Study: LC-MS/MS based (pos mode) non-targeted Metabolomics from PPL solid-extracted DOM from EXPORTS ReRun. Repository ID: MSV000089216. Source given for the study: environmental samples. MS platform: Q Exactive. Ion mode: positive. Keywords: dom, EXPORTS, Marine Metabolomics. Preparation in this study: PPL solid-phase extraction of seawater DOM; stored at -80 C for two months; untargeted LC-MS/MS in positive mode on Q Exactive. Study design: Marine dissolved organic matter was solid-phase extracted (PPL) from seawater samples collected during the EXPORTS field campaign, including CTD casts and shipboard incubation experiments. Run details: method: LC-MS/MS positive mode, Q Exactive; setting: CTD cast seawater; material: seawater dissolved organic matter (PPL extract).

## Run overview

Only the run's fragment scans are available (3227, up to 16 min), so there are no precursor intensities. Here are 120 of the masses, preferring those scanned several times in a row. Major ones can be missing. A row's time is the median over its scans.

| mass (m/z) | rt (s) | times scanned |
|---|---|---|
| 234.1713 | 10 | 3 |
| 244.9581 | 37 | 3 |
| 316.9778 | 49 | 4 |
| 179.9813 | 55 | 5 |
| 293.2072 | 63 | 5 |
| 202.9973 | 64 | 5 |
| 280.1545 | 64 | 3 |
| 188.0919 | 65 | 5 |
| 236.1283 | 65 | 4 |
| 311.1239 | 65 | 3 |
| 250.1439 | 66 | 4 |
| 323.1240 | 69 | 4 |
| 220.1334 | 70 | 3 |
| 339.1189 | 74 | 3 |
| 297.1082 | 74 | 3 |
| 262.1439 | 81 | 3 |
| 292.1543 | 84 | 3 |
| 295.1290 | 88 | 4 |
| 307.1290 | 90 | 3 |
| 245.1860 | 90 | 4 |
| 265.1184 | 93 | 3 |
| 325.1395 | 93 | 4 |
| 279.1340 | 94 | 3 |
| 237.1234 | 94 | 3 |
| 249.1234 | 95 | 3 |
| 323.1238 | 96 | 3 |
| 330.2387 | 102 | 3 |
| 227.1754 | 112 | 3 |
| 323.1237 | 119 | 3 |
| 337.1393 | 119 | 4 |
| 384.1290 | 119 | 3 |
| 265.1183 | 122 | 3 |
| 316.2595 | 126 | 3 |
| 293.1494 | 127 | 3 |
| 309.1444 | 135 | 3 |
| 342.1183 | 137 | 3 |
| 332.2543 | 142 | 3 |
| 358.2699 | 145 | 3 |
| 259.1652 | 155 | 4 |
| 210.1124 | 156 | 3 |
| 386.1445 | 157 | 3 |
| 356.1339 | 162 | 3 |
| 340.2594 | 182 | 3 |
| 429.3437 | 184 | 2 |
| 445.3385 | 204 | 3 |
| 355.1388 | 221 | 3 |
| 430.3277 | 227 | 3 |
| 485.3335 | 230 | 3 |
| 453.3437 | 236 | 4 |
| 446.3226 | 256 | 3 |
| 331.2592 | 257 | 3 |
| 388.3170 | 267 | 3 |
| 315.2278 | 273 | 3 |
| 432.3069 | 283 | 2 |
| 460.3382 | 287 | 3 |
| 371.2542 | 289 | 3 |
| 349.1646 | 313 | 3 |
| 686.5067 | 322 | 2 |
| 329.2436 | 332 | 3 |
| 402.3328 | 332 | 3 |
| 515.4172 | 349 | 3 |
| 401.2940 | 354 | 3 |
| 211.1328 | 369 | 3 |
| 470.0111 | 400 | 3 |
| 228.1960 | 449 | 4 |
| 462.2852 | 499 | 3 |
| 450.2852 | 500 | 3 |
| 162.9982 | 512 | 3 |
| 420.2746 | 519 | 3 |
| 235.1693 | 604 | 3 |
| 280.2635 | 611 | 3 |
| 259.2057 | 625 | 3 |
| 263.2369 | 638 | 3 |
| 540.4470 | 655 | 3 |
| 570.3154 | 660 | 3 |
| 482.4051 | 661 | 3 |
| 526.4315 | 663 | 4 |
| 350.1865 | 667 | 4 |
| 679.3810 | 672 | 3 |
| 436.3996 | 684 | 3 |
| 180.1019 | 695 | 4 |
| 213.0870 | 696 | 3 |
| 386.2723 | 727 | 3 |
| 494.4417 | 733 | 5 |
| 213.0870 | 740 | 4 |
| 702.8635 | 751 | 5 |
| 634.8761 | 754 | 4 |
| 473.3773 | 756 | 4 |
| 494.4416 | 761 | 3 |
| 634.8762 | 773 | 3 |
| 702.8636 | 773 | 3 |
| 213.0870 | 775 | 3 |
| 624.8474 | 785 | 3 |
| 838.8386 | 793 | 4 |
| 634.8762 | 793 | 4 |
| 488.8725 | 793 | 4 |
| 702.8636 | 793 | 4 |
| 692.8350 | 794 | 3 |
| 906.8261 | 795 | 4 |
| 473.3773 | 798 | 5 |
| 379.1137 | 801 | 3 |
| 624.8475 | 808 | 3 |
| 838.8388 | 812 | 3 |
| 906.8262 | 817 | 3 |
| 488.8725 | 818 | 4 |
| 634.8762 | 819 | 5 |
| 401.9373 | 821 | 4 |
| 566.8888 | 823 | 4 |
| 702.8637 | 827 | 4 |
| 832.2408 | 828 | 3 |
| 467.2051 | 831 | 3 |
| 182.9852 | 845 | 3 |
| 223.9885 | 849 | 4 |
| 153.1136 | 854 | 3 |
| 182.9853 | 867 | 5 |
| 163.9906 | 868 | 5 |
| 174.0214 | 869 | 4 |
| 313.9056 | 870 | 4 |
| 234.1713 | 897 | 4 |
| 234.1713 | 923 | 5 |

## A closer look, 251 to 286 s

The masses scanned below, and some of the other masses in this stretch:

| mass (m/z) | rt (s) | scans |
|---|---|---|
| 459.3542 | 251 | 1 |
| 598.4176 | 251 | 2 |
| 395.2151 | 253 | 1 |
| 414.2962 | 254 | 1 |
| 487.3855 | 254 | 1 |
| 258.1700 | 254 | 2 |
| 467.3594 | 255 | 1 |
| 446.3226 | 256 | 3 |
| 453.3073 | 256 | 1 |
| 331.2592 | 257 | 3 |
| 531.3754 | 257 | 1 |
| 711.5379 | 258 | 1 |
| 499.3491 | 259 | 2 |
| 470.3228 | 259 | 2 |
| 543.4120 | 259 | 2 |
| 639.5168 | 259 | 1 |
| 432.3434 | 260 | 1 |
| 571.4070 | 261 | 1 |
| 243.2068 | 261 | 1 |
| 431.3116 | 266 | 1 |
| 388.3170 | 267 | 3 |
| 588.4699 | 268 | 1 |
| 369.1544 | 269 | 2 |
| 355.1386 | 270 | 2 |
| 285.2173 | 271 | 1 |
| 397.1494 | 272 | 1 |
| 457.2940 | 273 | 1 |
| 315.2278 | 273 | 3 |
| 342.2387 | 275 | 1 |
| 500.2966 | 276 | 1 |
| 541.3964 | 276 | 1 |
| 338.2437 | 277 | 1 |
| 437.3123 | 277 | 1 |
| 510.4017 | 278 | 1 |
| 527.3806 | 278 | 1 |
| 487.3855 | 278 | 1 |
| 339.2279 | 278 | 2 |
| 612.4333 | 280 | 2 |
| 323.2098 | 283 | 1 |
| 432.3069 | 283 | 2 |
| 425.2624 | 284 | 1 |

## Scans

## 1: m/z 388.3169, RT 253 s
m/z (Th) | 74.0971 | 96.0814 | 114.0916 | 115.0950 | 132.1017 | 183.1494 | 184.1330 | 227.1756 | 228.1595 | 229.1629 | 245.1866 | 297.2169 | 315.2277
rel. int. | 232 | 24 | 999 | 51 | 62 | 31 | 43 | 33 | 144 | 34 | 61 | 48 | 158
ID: Ion formula probably C20H42N3O4+. Confidence 0.61.
Assigned peaks: m/z 74.0971 C4H12N+; m/z 114.0916 C6H12NO+; m/z 132.1017 C6H14NO2+; m/z 184.1330 C10H18NO2+; m/z 228.1595 C12H22NO3+; m/z 245.1866 C12H25N2O3+

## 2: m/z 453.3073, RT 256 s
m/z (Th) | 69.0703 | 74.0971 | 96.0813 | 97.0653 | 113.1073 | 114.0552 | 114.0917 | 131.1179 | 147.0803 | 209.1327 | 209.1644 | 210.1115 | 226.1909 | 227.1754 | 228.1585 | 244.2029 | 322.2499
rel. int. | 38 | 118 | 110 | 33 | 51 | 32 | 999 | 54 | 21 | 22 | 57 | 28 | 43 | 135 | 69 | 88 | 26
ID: Ion formula probably C23H41N4O5+. Confidence 0.58.
Assigned peaks: m/z 74.0971 C4H12N+; m/z 96.0813 C6H10N+; m/z 113.1073 C6H13N2+; m/z 114.0917 C6H12NO+; m/z 131.1179 C6H15N2O+; m/z 227.1754 C12H23N2O2+; m/z 244.2029 C12H26N3O2+
Candidates for C23H40N4O5 [M+H]+, with the chance of each: CC1CC(=O)N(CCCCCC(=O)NCCCCCC(=O)NCCCCCC(N)=O)C1=O (in silico): 0.11; none of these: 0.89

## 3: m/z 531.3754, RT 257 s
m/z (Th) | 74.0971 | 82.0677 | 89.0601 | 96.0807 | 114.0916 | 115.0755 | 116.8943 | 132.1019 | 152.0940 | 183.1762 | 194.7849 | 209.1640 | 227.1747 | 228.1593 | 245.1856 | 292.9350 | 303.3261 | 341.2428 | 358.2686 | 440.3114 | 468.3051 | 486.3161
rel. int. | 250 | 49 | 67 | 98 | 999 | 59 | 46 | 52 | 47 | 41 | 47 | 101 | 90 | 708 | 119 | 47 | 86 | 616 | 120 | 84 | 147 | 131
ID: Ion formula probably C26H51N4O7+. Another ion of the same compound would help confirm this. Confidence 0.55.
Assigned peaks: m/z 74.0971 C4H12N+; m/z 96.0807 C6H10N+; m/z 114.0916 C6H12NO+; m/z 115.0755 C6H11O2+; m/z 132.1019 C6H14NO2+; m/z 228.1593 C12H22NO3+

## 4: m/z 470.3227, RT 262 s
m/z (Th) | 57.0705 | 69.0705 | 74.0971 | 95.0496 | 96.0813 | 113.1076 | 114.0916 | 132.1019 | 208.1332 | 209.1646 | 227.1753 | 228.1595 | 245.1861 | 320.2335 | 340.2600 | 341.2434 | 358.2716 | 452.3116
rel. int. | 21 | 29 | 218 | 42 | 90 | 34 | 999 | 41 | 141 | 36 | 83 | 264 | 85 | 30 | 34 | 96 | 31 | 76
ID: Ion formula probably C24H44N3O6+. Confidence 0.61.
Assigned peaks: m/z 74.0971 C4H12N+; m/z 95.0496 C6H7O+; m/z 96.0813 C6H10N+; m/z 114.0916 C6H12NO+; m/z 132.1019 C6H14NO2+; m/z 208.1332 C12H18NO2+; m/z 227.1753 C12H23N2O2+; m/z 228.1595 C12H22NO3+; m/z 245.1861 C12H25N2O3+

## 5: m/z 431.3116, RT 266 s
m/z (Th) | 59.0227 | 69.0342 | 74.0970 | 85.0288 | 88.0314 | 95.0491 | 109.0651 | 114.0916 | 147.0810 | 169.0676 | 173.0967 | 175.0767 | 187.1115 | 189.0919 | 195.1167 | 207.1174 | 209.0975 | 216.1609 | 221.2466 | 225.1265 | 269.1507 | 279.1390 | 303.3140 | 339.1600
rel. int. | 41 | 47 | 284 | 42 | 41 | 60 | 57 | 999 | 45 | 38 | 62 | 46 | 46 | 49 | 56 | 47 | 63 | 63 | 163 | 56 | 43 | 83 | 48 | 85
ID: [2M+H]+ of C11H21NO3; a weak lead is 6-(pentanoylamino)hexanoic acid, CCCCC(=O)NCCCCCC(=O)O or something close to it. Confidence 0.52. Likely class: Fatty Acyls. Another ion of the same compound would help confirm this.
Assigned peaks: m/z 69.0342 C4H5O+; m/z 74.0970 C4H12N+; m/z 85.0288 C4H5O2+; m/z 95.0491 C6H7O+; m/z 109.0651 C7H9O+; m/z 114.0916 C6H12NO+; m/z 147.0810 C10H11O+; m/z 173.0967 C12H13O+; m/z 175.0767 C11H11O2+; m/z 187.1115 C13H15O+; m/z 189.0919 C12H13O2+; m/z 195.1167 C15H15+; m/z 207.1174 C16H15+; m/z 209.0975 C15H13O+; m/z 216.1609 C11H22NO3+

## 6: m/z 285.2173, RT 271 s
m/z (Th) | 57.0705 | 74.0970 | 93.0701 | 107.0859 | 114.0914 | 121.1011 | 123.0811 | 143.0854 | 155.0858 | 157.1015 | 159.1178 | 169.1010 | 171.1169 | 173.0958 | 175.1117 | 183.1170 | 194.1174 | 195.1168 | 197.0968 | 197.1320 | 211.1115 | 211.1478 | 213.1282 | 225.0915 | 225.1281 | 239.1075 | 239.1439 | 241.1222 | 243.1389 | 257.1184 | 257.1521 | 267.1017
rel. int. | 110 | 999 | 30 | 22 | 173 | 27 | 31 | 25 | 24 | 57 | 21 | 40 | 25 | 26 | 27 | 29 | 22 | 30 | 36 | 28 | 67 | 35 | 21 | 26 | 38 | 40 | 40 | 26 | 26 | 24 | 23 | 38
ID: Formula candidates: C15H29N2O3+ 0.58. If right, neutral C15H28N2O3, [M+H]+. If C15H29N2O3+: peaks explained: 157.1015 C12H13+, 114.0914 C6H12NO+, 74.0970 C4H12N+, 57.0705 C4H9+.

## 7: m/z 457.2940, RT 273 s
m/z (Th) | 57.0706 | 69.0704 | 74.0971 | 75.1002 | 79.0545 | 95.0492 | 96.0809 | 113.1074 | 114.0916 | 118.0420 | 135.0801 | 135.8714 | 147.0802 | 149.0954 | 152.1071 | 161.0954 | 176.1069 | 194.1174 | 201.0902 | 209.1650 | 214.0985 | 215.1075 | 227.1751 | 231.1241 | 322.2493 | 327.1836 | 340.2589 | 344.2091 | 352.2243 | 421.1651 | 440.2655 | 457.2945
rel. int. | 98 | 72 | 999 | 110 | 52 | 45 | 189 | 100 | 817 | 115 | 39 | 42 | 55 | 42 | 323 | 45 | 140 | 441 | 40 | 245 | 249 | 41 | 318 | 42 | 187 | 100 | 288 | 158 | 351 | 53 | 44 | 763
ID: Formula candidates: C23H42ClN4O3+ 0.09. Small ions: 152.1071 C9H14NO+, 114.0916 C6H12NO+, 113.1074 C6H13N2+, 96.0809 C6H10N+, 79.0545 C6H7+, 74.0971 C4H12N+, 69.0704 C5H9+.

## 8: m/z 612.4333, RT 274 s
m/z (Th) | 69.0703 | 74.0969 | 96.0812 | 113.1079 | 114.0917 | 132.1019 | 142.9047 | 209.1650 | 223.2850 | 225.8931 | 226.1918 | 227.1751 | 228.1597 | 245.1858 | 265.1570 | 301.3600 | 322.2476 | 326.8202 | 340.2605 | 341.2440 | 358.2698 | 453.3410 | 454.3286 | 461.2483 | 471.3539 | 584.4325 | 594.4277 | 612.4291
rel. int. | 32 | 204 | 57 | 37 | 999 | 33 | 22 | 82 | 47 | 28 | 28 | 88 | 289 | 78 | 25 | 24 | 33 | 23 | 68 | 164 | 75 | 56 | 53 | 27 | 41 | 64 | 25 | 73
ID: C31H58N5O7+; most likely C31H57N5O7 as [M+H]+. No structure assigned. This scan alone may not settle the call. Confidence 0.88.
Assigned peaks: m/z 74.0969 C4H12N+; m/z 96.0812 C6H10N+; m/z 114.0917 C6H12NO+; m/z 209.1650 C12H21N2O+; m/z 228.1597 C12H22NO3+; m/z 245.1858 C12H25N2O3+; m/z 340.2605 C18H34N3O3+; m/z 341.2440 C18H33N2O4+; m/z 454.3286 C24H44N3O5+; m/z 612.4291 precursor

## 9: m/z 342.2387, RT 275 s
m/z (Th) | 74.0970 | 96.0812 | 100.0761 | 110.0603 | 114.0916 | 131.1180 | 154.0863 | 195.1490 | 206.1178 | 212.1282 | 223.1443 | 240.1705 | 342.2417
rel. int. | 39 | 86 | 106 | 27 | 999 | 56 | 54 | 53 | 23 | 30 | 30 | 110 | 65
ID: C17H32N3O4+; most likely C17H31N3O4 as [M+H]+. No structure assigned. Confidence 0.77.
Assigned peaks: m/z 96.0812 C6H10N+; m/z 100.0761 C5H10NO+; m/z 114.0916 C6H12NO+; m/z 131.1180 C6H15N2O+; m/z 154.0863 C8H12NO2+; m/z 195.1490 C11H19N2O+; m/z 240.1705 C12H22N3O2+; m/z 342.2417 precursor

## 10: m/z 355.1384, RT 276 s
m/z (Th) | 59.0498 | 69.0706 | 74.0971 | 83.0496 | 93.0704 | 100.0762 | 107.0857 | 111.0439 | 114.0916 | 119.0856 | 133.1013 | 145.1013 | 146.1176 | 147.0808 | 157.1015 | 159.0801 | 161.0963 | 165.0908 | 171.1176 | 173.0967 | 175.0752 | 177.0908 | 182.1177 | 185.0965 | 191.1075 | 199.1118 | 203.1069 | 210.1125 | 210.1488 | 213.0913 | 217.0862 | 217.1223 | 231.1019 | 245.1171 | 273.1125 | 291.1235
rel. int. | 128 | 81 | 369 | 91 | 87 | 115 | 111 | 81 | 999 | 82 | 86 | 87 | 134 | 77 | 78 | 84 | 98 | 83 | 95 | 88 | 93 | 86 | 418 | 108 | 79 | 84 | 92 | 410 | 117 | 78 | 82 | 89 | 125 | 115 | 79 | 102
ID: Ion formula probably C17H23O8+. Some main peaks are unassigned, so the spectrum may be mixed.

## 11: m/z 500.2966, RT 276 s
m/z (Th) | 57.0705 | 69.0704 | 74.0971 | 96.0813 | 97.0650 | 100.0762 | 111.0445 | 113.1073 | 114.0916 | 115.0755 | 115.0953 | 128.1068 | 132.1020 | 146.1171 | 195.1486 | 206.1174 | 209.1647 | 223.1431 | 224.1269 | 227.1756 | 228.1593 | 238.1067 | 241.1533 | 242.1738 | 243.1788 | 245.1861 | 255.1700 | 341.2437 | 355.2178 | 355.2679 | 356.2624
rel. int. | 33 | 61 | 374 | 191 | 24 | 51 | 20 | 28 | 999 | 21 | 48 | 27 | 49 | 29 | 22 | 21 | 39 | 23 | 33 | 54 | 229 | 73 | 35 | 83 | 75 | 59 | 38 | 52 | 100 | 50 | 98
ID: Small ions: 114.0916 C6H12NO+, 100.0762 C5H10NO+, 96.0813 C6H10N+, 74.0971 C4H12N+, 69.0704 C5H9+.

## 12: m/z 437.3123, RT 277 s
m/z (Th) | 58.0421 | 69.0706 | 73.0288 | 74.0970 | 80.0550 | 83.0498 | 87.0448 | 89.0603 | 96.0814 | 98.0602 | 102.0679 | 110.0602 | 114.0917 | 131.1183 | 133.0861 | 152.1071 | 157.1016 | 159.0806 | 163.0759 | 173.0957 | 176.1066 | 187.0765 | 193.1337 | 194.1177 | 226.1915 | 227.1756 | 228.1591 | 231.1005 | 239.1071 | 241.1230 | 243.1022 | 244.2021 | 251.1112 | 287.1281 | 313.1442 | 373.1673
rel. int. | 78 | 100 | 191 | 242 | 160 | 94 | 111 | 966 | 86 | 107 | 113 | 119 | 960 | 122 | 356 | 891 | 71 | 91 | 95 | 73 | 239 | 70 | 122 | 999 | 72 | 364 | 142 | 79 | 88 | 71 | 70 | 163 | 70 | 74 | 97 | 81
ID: Ion formula probably C23H41N4O4+. This scan alone may not settle the call. Confidence 0.86.
Assigned peaks: m/z 69.0706 C5H9+; m/z 73.0288 C3H5O2+; m/z 74.0970 C4H12N+; m/z 83.0498 C5H7O+; m/z 87.0448 C4H7O2+; m/z 96.0814 C6H10N+; m/z 98.0602 C5H8NO+; m/z 110.0602 C6H8NO+; m/z 114.0917 C6H12NO+; m/z 131.1183 C6H15N2O+; m/z 152.1071 C9H14NO+; m/z 157.1016 C12H13+; m/z 159.0806 C11H11O+; m/z 163.0759 C10H11O2+; m/z 187.0765 C12H11O2+; m/z 193.1337 C11H17N2O+; m/z 194.1177 C11H16NO2+; m/z 226.1915 C12H24N3O+; m/z 227.1756 C12H23N2O2+; m/z 239.1071 C16H15O2+; m/z 244.2021 C12H26N3O2+

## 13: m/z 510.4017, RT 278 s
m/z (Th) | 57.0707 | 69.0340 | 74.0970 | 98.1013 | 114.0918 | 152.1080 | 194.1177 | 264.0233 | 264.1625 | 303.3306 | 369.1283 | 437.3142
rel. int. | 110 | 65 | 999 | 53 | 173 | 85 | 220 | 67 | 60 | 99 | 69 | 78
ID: Small ions: 114.0918 C6H12NO+, 74.0970 C4H12N+, 69.0340 C4H5O+.

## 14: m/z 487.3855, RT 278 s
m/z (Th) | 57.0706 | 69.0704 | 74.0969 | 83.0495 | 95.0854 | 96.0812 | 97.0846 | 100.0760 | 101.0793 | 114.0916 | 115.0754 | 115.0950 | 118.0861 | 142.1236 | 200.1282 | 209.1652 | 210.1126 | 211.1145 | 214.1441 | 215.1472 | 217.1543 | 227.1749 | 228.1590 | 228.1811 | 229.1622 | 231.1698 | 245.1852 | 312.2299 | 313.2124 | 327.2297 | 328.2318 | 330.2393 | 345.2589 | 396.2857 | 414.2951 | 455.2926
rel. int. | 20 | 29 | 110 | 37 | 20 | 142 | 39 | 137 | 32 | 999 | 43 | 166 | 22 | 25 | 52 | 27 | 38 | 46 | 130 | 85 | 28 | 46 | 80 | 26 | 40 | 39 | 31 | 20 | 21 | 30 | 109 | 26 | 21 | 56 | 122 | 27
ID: Formula candidates: C25H51N4O5+ 0.09. Small ions: 114.0916 C6H12NO+, 100.0760 C5H10NO+, 96.0812 C6H10N+, 74.0969 C4H12N+.

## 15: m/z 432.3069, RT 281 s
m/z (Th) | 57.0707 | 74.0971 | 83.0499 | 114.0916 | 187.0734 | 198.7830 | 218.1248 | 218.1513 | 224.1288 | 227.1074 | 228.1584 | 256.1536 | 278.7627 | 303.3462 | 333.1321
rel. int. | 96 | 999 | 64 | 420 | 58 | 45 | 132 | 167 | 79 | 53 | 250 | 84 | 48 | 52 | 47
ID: Ion formula probably C21H42N3O6+. Confidence 0.55.
Assigned peaks: m/z 57.0707 C4H9+; m/z 74.0971 C4H12N+; m/z 83.0499 C5H7O+; m/z 114.0916 C6H12NO+; m/z 218.1513 C9H20N3O3+; m/z 224.1288 C12H18NO3+; m/z 227.1074 C15H15O2+

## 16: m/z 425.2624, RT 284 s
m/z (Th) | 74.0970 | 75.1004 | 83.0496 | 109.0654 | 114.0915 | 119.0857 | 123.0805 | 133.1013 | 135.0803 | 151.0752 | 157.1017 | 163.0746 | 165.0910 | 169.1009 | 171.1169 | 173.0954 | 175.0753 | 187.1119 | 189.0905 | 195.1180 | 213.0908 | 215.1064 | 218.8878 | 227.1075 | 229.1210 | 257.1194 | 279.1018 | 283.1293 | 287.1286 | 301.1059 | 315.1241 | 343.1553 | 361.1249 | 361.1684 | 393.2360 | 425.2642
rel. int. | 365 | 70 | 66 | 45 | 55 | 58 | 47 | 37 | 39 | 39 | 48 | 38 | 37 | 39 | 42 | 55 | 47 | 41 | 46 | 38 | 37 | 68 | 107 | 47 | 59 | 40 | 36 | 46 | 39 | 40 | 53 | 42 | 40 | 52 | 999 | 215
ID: Ion formula probably C20H38N2NaO6+. Another ion of the same compound would help confirm this.

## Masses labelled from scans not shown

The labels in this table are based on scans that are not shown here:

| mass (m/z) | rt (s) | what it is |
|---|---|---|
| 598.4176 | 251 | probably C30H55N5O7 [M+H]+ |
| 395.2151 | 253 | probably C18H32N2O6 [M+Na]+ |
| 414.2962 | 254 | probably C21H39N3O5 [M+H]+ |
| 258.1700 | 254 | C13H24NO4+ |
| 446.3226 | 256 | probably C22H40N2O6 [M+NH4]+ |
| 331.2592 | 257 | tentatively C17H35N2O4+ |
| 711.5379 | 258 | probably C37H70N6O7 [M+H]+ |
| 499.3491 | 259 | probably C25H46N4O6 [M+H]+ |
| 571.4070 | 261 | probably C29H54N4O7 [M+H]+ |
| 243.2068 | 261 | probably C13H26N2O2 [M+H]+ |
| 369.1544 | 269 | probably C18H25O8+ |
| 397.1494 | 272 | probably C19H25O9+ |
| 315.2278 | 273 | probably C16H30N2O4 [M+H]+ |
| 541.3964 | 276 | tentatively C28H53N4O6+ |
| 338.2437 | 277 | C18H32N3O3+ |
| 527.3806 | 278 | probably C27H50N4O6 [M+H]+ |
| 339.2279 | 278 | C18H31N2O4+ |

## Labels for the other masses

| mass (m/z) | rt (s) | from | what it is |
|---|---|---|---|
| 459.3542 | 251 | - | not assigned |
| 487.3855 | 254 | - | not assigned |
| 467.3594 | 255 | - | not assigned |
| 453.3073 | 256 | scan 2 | tentatively C23H41N4O5+ |
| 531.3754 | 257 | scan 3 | tentatively C26H51N4O7+ |
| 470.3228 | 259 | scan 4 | tentatively C24H44N3O6+ |
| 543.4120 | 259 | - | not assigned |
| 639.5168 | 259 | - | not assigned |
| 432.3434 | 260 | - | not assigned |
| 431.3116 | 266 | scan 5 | tentatively 6-(pentanoylamino)hexanoic acid or an isomer, C11H21NO3 [2M+H]+ |
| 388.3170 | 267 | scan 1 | tentatively C20H42N3O4+ |
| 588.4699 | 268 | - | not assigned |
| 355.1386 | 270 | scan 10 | tentatively C17H23O8+ (the spectrum may be mixed) |
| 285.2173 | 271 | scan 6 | not assigned |
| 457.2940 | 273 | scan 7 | not assigned |
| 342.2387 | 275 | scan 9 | probably C17H31N3O4 [M+H]+ |
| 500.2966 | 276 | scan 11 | not assigned |
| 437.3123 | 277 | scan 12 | tentatively C23H41N4O4+ |
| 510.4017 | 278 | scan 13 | not assigned |
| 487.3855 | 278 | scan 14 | not assigned |
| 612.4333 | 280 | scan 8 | probably C31H57N5O7 [M+H]+ |
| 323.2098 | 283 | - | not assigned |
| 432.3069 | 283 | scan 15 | tentatively C21H42N3O6+ |
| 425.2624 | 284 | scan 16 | tentatively C20H38N2NaO6+ |